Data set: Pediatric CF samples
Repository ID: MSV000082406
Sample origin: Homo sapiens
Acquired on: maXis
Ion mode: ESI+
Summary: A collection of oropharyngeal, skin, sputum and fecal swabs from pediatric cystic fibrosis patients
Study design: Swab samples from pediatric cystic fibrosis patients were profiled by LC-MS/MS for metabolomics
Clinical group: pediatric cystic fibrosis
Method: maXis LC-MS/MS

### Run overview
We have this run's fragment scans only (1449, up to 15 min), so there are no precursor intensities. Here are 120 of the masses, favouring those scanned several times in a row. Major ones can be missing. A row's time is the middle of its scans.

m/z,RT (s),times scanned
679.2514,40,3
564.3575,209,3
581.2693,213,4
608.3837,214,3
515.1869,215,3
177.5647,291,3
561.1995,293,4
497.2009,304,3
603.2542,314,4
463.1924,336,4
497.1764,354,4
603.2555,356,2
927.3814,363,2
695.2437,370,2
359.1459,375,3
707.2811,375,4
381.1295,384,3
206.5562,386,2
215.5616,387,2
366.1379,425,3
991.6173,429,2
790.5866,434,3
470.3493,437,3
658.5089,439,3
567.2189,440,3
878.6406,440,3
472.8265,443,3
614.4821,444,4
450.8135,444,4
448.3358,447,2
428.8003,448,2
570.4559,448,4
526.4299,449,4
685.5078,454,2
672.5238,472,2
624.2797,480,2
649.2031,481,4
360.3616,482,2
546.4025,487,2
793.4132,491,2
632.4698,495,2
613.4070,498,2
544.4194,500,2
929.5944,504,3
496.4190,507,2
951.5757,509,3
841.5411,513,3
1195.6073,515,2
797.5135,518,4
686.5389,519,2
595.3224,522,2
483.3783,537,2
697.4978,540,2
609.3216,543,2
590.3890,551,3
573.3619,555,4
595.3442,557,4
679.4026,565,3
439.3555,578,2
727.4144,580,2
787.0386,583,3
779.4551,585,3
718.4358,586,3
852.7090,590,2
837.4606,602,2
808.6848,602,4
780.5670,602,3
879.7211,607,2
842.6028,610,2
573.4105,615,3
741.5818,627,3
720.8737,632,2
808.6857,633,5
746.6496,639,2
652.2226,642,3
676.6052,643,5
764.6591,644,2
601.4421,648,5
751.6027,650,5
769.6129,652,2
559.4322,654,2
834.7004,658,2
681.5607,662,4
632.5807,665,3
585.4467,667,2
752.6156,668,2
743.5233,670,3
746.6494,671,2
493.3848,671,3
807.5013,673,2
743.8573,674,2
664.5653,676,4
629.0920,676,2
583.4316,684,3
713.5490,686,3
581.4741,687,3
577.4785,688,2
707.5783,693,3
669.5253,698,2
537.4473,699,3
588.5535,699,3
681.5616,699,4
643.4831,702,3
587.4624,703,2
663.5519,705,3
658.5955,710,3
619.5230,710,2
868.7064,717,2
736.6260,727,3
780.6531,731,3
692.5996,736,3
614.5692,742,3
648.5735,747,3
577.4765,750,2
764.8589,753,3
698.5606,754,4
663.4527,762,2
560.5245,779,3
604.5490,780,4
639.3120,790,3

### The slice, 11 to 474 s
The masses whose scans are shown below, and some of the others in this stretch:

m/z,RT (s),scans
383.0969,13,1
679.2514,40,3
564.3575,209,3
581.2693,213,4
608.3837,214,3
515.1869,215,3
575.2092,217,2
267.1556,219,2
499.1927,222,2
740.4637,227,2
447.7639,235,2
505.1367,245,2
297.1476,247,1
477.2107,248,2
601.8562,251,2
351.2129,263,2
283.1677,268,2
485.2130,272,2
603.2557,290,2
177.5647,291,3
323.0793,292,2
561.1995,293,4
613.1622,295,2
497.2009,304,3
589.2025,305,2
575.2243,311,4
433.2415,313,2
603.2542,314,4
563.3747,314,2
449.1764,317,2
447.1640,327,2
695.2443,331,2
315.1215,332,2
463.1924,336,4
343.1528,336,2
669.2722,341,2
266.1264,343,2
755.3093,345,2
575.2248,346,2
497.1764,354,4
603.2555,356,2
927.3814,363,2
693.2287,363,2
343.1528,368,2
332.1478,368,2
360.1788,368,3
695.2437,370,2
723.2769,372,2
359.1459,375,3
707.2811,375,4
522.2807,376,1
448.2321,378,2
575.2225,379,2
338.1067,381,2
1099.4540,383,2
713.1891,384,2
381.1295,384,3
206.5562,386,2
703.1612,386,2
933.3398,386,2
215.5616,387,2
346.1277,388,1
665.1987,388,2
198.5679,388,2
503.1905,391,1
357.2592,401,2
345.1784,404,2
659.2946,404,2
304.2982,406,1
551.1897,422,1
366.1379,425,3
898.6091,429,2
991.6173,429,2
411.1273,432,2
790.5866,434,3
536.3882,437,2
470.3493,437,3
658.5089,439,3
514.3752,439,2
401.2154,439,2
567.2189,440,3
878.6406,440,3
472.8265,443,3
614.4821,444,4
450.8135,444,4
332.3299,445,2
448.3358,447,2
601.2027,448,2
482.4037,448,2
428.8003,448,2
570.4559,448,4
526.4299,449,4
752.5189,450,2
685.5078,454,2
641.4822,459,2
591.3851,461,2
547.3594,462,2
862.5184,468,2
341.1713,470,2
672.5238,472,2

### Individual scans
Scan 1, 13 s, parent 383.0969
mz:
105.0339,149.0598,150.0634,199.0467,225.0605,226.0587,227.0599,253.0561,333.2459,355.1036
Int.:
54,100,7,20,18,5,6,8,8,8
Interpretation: Formula candidates: C18H15N4O6+, score 0.26. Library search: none.

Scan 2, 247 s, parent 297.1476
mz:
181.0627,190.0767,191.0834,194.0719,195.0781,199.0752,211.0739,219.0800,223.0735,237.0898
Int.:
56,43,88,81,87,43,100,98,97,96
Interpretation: Ion formula probably C19H21O3+. (p = 0.79)

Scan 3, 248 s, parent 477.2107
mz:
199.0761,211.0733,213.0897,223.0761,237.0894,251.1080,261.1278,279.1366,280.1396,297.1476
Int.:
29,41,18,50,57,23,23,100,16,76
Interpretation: Assigned ions: 297.1476 C19H21O3+, 279.1366 C19H19O2+. Likely formula C25H32O9 ([M+H]+, ion C25H33O9+). (p = 0.97)

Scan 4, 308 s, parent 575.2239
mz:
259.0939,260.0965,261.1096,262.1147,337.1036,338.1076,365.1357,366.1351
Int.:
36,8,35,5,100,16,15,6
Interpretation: Fragment formulas: 337.1036 C18H18NaO5+, 261.1096 C13H18NaO4+, 259.0939 C13H16NaO4+. Ion formula probably C31H36NaO9+. (p = 0.60)

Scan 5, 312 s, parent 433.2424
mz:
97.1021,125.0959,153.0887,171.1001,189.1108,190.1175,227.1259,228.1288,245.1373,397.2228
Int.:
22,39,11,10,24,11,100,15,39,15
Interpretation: Precursor loses 2 H2O to 397.2228. Ion formula probably C21H37O9+. A better scan would help confirm this.

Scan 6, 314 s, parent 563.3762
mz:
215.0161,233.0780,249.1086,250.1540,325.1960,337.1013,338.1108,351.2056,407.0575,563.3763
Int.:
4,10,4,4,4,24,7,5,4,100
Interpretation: No formula scored well. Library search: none.

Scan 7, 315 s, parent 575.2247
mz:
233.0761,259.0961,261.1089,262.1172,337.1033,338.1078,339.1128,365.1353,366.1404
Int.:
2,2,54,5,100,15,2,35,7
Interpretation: Peaks explained: 365.1353 C20H22NaO5+, 337.1033 C18H18NaO5+, 261.1089 C13H18NaO4+. Likely formula C31H36O9 ([M+Na]+, ion C31H36NaO9+). (p = 0.78)

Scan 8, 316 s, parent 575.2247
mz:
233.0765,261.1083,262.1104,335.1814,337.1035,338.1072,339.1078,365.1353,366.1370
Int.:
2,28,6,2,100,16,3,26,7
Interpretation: Peaks explained: 337.1035 C18H18NaO5+, 261.1083 C13H18NaO4+. Ion formula probably C31H36NaO9+. (p = 0.60)

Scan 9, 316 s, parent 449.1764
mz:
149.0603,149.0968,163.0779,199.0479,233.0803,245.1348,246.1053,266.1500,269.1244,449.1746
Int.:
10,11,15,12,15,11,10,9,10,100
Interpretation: Ion formula probably C21H30NaO9+. A better scan would help confirm this.

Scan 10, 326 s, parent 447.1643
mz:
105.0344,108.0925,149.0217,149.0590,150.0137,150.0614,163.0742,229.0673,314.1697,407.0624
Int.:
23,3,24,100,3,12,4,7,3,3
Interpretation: Ion formula probably C23H27O9+. This ion alone may not settle the call. (p = 0.85)

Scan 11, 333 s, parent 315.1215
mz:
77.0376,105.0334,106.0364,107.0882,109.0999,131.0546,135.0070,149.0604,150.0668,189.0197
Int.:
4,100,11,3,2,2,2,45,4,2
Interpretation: Tentatively Diethylene glycol dibenzoate, O=C(OCCOCCOC(=O)c1ccccc1)c1ccccc1 (C18H18O5, [M+H]+). (p = 0.68). Likely class: Benzene and substituted derivatives. A better scan would help confirm this.
Structure candidates for C18H18O5 [M+H]+, most likely first: Diethylene glycol dibenzoate, O=C(OCCOCCOC(=O)c1ccccc1)c1ccccc1 0.68; something else 0.32

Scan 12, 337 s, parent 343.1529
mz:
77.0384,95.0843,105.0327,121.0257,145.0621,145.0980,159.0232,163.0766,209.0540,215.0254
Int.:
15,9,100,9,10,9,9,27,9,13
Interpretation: [M+H]+ of C20H22O5; a weak lead is Di(propylene glycol) dibenzoate, CC(COCC(C)OC(=O)c1ccccc1)OC(=O)c1ccccc1 or something close to it. (p = 0.65).
Structure candidates for C20H22O5 [M+H]+, most likely first: Di(propylene glycol) dibenzoate, CC(COCC(C)OC(=O)c1ccccc1)OC(=O)c1ccccc1 0.41; 3-(3-benzoyloxypropoxy)propyl benzoate, O=C(OCCCOCCCOC(=O)c1ccccc1)c1ccccc1 0.12; 2-(2-benzoyloxypropoxy)propyl benzoate, CC(COC(=O)c1ccccc1)OCC(C)OC(=O)c1ccccc1 0.12; 3-(2-benzoyloxypropoxy)propyl benzoate, CC(COCCCOC(=O)c1ccccc1)OC(=O)c1ccccc1 0.11; something else 0.24

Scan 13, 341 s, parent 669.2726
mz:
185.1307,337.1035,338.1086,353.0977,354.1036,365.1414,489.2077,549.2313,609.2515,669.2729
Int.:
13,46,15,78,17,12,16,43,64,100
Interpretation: Precursor loses C2H4O2 to 609.2515, C6H12O6 to 489.2077. Ion formula probably C30H46NaO15+. (p = 0.69)

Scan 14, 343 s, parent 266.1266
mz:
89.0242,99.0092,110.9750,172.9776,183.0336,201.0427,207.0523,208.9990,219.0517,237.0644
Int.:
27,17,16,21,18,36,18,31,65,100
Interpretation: Probably not a sample metabolite as such: calcium adduct ion, CaC9H24NO5+. (p = 0.67)

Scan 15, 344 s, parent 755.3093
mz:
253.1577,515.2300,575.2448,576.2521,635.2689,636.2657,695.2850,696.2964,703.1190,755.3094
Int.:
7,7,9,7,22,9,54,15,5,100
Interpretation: Precursor loses C6H12O6 to 575.2448. Ion formula probably C34H52NaO17+. A better scan would help confirm this. (p = 0.80)

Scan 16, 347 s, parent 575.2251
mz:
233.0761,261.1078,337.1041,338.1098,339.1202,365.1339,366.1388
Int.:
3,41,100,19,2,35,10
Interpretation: Fragment formulas: 365.1339 C20H22NaO5+, 337.1041 C18H18NaO5+, 261.1078 C13H18NaO4+. Ion formula probably C31H36NaO9+. (p = 0.60)

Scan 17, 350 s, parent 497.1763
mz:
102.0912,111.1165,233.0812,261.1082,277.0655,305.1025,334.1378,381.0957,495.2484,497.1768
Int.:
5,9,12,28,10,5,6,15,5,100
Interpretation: Ion formula probably C25H30NaO9+. A better scan would help confirm this.

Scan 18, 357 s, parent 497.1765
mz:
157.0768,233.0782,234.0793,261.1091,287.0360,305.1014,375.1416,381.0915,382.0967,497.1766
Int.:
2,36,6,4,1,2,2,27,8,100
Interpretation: Likely formula C25H30O9 ([M+Na]+, ion C25H30NaO9+). (p = 0.90) Likely class: Benzene and substituted derivatives.

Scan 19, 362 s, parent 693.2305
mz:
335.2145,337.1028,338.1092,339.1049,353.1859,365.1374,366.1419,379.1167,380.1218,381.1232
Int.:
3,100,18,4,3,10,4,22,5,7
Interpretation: Ion formula probably C31H42NaO16+. A better scan would help confirm this. (p = 0.78)

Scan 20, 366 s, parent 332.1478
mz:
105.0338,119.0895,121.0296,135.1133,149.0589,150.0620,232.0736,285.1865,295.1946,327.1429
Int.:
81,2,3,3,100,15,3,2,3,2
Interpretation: Likely Diethylene glycol dibenzoate, O=C(OCCOCCOC(=O)c1ccccc1)c1ccccc1 (C18H18O5, [M+NH4]+). (p = 0.85). Likely class: Benzene and substituted derivatives. A better scan would help confirm this.
Structure candidates for C18H18O5 [M+NH4]+, most likely first: Diethylene glycol dibenzoate, O=C(OCCOCCOC(=O)c1ccccc1)c1ccccc1 0.85; something else 0.15

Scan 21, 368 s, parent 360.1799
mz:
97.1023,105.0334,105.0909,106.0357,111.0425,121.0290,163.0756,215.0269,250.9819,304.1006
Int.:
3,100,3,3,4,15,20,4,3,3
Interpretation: Composition C20H26NO5+; not identified further. A better scan would help confirm this. (p = 0.91)

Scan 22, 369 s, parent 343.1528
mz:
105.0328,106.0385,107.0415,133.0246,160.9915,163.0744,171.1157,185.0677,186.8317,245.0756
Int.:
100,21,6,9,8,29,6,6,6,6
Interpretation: Assigned product ions: 171.1157 C13H15+, 163.0744 C10H11O2+, 105.0328 C7H5O+. [M+H]+ of C20H22O5; a weak lead is Di(propylene glycol) dibenzoate, CC(COCC(C)OC(=O)c1ccccc1)OC(=O)c1ccccc1 or something close to it. (p = 0.58).
Structure candidates for C20H22O5 [M+H]+, most likely first: Di(propylene glycol) dibenzoate, CC(COCC(C)OC(=O)c1ccccc1)OC(=O)c1ccccc1 0.18; 3-(3-benzoyloxypropoxy)propyl benzoate, O=C(OCCCOCCCOC(=O)c1ccccc1)c1ccccc1 0.09; 2-(2-benzoyloxypropoxy)propyl benzoate, CC(COC(=O)c1ccccc1)OCC(C)OC(=O)c1ccccc1 0.08; something else 0.65

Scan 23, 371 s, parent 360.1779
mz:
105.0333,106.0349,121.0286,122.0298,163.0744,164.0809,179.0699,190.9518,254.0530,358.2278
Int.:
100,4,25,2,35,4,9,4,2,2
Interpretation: [M+NH4]+ of C20H22O5; probably Di(propylene glycol) dibenzoate, CC(COCC(C)OC(=O)c1ccccc1)OC(=O)c1ccccc1 or a near isomer. (p = 0.76). Likely class: Benzene and substituted derivatives.
Structure candidates for C20H22O5 [M+NH4]+, most likely first: Di(propylene glycol) dibenzoate, CC(COCC(C)OC(=O)c1ccccc1)OC(=O)c1ccccc1 0.36; 2-(2-benzoyloxypropoxy)propyl benzoate, CC(COC(=O)c1ccccc1)OCC(C)OC(=O)c1ccccc1 0.14; 2-(1-benzoyloxypropan-2-yloxy)propyl benzoate, CC(COC(=O)c1ccccc1)OC(C)COC(=O)c1ccccc1 0.06; 3-(3-benzoyloxypropoxy)propyl benzoate, O=C(OCCCOCCCOC(=O)c1ccccc1)c1ccccc1 0.04; something else 0.40

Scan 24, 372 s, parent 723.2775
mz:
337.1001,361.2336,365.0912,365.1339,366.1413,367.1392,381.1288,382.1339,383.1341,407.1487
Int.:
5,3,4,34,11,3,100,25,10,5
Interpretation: Ion formula probably C40H44NaO11+. A better scan would help confirm this. (p = 0.76)

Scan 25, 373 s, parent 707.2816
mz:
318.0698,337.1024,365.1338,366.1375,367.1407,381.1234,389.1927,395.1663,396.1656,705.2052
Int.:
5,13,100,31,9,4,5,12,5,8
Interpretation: Ion formula probably C40H44NaO10+. A better scan would help confirm this. (p = 0.81)

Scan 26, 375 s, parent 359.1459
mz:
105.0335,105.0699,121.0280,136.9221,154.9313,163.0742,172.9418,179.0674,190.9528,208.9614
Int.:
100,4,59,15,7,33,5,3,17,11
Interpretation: Likely formula C20H22O6 ([M+H]+, ion C20H23O6+). A better scan would help confirm this. (p = 0.77)

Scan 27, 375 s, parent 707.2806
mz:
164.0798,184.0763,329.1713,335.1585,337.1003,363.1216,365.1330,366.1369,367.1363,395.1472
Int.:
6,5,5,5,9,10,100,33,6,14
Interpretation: Fragment formulas: 363.1216 C22H19O5+, 329.1713 C18H26NaO4+. Ion formula probably C40H44NaO10+. (p = 0.61)

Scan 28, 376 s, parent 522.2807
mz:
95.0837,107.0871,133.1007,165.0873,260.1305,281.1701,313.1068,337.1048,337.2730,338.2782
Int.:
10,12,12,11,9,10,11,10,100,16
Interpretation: Fragments: 337.2730 C21H37O3+, 337.1048 C13H22O8P+, 133.1007 C10H13+. Ion formula probably C24H45NO9P+. (p = 0.58)

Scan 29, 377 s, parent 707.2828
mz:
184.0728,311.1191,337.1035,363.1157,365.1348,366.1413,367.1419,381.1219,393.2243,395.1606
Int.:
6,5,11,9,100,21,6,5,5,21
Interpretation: Ion formula probably C40H44NaO10+. A better scan would help confirm this. (p = 0.79)

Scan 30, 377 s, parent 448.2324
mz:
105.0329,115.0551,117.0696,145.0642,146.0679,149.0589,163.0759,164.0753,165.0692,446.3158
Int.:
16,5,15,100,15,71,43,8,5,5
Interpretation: Ion formula probably C24H34NO7+. This ion alone may not settle the call. (p = 0.56)

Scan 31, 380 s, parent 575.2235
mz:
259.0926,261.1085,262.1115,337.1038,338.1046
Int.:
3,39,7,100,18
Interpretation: Assigned product ions: 337.1038 C18H18NaO5+, 261.1085 C13H18NaO4+. Ion formula probably C31H36NaO9+. (p = 0.60)

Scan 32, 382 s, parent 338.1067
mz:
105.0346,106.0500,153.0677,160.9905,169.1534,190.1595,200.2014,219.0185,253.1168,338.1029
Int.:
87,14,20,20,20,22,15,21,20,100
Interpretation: By mass alone: 106.0500 C3H8NO3+. No formula scored well. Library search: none.

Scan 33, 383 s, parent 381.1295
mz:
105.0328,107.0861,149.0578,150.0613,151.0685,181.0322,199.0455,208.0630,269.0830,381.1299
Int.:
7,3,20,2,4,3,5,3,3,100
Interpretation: Likely Triethylene glycol dibenzoate, O=C(OCCOCCOCCOC(=O)c1ccccc1)c1ccccc1 (C20H22O6, [M+Na]+). A better scan would help confirm this. (p = 0.78).
Structure candidates for C20H22O6 [M+Na]+, most likely first: Triethylene glycol dibenzoate, O=C(OCCOCCOCCOC(=O)c1ccccc1)c1ccccc1 0.78; 2-[2-[2-(2-benzoyloxyethoxy)ethoxy]ethyl]benzoic acid, O=C(OCCOCCOCCc1ccccc1C(=O)O)c1ccccc1 0.03; something else 0.19

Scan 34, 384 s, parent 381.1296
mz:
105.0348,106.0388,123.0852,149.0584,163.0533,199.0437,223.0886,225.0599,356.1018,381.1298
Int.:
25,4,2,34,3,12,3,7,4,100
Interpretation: Composition C20H22NaO6+; not identified further. A better scan would help confirm this.

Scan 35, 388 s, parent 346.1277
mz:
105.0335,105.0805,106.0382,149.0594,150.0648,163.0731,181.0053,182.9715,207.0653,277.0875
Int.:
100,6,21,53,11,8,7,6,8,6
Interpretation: Likely formula C18H16O6 ([M+NH4]+, ion C18H20NO6+). A better scan would help confirm this. (p = 0.91)

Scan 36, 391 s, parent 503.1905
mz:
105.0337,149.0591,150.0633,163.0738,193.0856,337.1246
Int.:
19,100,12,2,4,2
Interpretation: Peaks explained: 193.0856 C11H13O3+, 149.0591 C9H9O2+, 105.0337 C7H5O+. Composition C26H31O10+; not identified further. (p = 0.99)

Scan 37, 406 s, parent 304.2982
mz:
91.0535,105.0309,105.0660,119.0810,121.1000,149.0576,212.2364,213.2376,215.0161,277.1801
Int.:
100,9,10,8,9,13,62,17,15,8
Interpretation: Assigned product ions: 212.2364 C14H30N+, 121.1000 C9H13+, 91.0535 C7H7+. Composition C21H38N+; not identified further. (p = 0.99)

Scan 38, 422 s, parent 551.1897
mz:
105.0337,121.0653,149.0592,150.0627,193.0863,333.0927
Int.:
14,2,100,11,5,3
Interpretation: Peaks explained: 149.0592 C9H9O2+, 105.0337 C7H5O+. Composition C30H31O10+; not identified further. (p = 0.99) Likely class: Benzene and substituted derivatives.

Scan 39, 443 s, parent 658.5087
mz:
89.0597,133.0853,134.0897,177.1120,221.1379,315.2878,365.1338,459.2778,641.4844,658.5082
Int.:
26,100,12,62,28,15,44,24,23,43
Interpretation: Assigned product ions: 221.1379 C10H21O5+, 177.1120 C8H17O4+, 133.0853 C6H13O3+, 89.0597 C4H9O2+. Likely formula C33H68O11 ([M+NH4]+, ion C33H72NO11+). (p = 0.91). Likely class: Organooxygen compounds.
Structure candidates for C33H68O11 [M+NH4]+, most likely first: C13-Alcohol-10-ethoxylate, CCCCCCCCCCCCCOCCOCCOCCOCCOCCOCCOCCOCCOCCOCCO 0.18; CC(C)CCCCCCCCCCOCCOCCOCCOCCOCCOCCOCCOCCOCCOCCO 0.07; something else 0.75

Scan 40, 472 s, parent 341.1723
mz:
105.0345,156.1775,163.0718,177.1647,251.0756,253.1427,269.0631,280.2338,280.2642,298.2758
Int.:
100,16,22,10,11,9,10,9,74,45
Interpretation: No formula scored well. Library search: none.

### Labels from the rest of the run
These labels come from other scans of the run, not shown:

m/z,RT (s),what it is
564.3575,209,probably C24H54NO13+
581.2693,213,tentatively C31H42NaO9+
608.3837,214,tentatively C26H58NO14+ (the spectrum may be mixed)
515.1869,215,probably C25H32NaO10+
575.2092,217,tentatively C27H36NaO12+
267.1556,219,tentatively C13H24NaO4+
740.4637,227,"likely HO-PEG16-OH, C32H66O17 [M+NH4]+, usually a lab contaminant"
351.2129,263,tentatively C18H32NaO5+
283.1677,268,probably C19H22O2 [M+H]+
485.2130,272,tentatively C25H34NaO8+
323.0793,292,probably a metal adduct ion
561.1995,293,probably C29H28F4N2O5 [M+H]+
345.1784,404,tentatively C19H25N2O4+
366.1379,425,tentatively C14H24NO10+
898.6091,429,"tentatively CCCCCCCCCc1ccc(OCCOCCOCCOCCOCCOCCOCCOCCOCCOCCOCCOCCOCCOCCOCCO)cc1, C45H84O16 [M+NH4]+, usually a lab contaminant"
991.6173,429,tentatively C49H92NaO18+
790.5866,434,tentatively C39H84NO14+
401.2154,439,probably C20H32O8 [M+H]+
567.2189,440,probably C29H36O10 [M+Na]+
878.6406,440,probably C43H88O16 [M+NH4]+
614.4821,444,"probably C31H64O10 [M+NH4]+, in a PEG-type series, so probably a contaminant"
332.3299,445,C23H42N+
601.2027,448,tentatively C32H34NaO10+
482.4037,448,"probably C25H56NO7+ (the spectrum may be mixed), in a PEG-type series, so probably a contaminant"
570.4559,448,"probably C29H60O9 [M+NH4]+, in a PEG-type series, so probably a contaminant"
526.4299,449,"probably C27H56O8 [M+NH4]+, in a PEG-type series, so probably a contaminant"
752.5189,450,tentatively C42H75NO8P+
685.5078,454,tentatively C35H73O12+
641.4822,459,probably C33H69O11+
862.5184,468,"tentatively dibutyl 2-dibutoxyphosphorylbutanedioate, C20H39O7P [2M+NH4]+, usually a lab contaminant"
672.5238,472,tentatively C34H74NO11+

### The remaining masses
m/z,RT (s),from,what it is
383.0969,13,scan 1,unknown
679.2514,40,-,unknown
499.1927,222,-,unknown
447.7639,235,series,"likely an ethoxylated polymer, in a series with steps of C2H4O"
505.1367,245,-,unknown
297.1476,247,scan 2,tentatively C19H21O3+
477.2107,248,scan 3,probably C25H32O9 [M+H]+
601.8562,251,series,"likely an ethoxylated polymer, in a series with steps of C2H4O"
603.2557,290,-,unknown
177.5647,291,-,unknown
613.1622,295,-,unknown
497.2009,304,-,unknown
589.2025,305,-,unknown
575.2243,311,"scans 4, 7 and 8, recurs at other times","probably C31H36O9 [M+Na]+ (perhaps background, or a peak's tail)"
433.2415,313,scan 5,tentatively C21H37O9+
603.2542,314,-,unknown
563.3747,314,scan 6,unknown
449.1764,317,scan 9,tentatively C21H30NaO9+
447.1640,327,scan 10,tentatively C23H27O9+
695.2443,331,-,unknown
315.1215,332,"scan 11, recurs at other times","tentatively Diethylene glycol dibenzoate, C18H18O5 [M+H]+, usually a lab contaminant (perhaps background, or a peak's tail)"
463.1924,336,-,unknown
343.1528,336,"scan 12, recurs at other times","tentatively Di(propylene glycol) dibenzoate or an isomer, C20H22O5 [M+H]+, usually a lab contaminant (perhaps background, or a peak's tail)"
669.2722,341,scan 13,tentatively C30H46NaO15+
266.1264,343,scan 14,probably a calcium adduct ion
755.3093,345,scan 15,tentatively C34H52NaO17+
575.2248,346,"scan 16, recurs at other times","tentatively C31H36NaO9+ (perhaps background, or a peak's tail)"
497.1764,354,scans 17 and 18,probably C25H30O9 [M+Na]+
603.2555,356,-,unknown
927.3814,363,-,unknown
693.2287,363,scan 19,tentatively C31H42NaO16+
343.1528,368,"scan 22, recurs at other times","tentatively Di(propylene glycol) dibenzoate or an isomer, C20H22O5 [M+H]+, usually a lab contaminant (perhaps background, or a peak's tail)"
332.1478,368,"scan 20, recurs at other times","likely Diethylene glycol dibenzoate, C18H18O5 [M+NH4]+, usually a lab contaminant (perhaps background, or a peak's tail)"
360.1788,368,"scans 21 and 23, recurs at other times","likely Di(propylene glycol) dibenzoate or an isomer, C20H22O5 [M+NH4]+, usually a lab contaminant (perhaps background, or a peak's tail)"
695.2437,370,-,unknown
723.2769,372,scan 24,tentatively C40H44NaO11+
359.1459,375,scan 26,probably C20H22O6 [M+H]+
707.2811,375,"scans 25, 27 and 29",tentatively C40H44NaO10+
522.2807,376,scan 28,tentatively C24H45NO9P+
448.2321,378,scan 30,tentatively C24H34NO7+
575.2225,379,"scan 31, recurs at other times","tentatively C31H36NaO9+ (perhaps background, or a peak's tail)"
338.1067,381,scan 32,unknown
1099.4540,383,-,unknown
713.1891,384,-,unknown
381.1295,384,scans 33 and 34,"likely Triethylene glycol dibenzoate, C20H22O6 [M+Na]+, usually a lab contaminant"
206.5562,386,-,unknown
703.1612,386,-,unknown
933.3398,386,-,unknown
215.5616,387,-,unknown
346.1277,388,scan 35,probably C18H16O6 [M+NH4]+
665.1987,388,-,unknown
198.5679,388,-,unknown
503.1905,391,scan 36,C26H31O10+
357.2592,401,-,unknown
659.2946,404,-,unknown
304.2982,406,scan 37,C21H38N+
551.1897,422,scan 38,C30H31O10+
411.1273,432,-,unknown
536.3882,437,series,"likely an ethoxylated polymer, in a series with steps of C2H4O"
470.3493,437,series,"likely an ethoxylated polymer, in a series with steps of C2H4O"
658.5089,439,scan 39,"probably C33H68O11 [M+NH4]+, in a PEG-type series, so probably a contaminant"
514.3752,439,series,"likely an ethoxylated polymer, in a series with steps of C2H4O"
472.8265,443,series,"likely an ethoxylated polymer, in a series with steps of C2H4O"
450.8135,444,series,"likely an ethoxylated polymer, in a series with steps of C2H4O"
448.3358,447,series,"likely an ethoxylated polymer, in a series with steps of C2H4O"
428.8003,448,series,"likely an ethoxylated polymer, in a series with steps of C2H4O"
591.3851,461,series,"likely an ethoxylated polymer, in a series with steps of C2H4O"
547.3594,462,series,"likely an ethoxylated polymer, in a series with steps of C2H4O"
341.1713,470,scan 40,unknown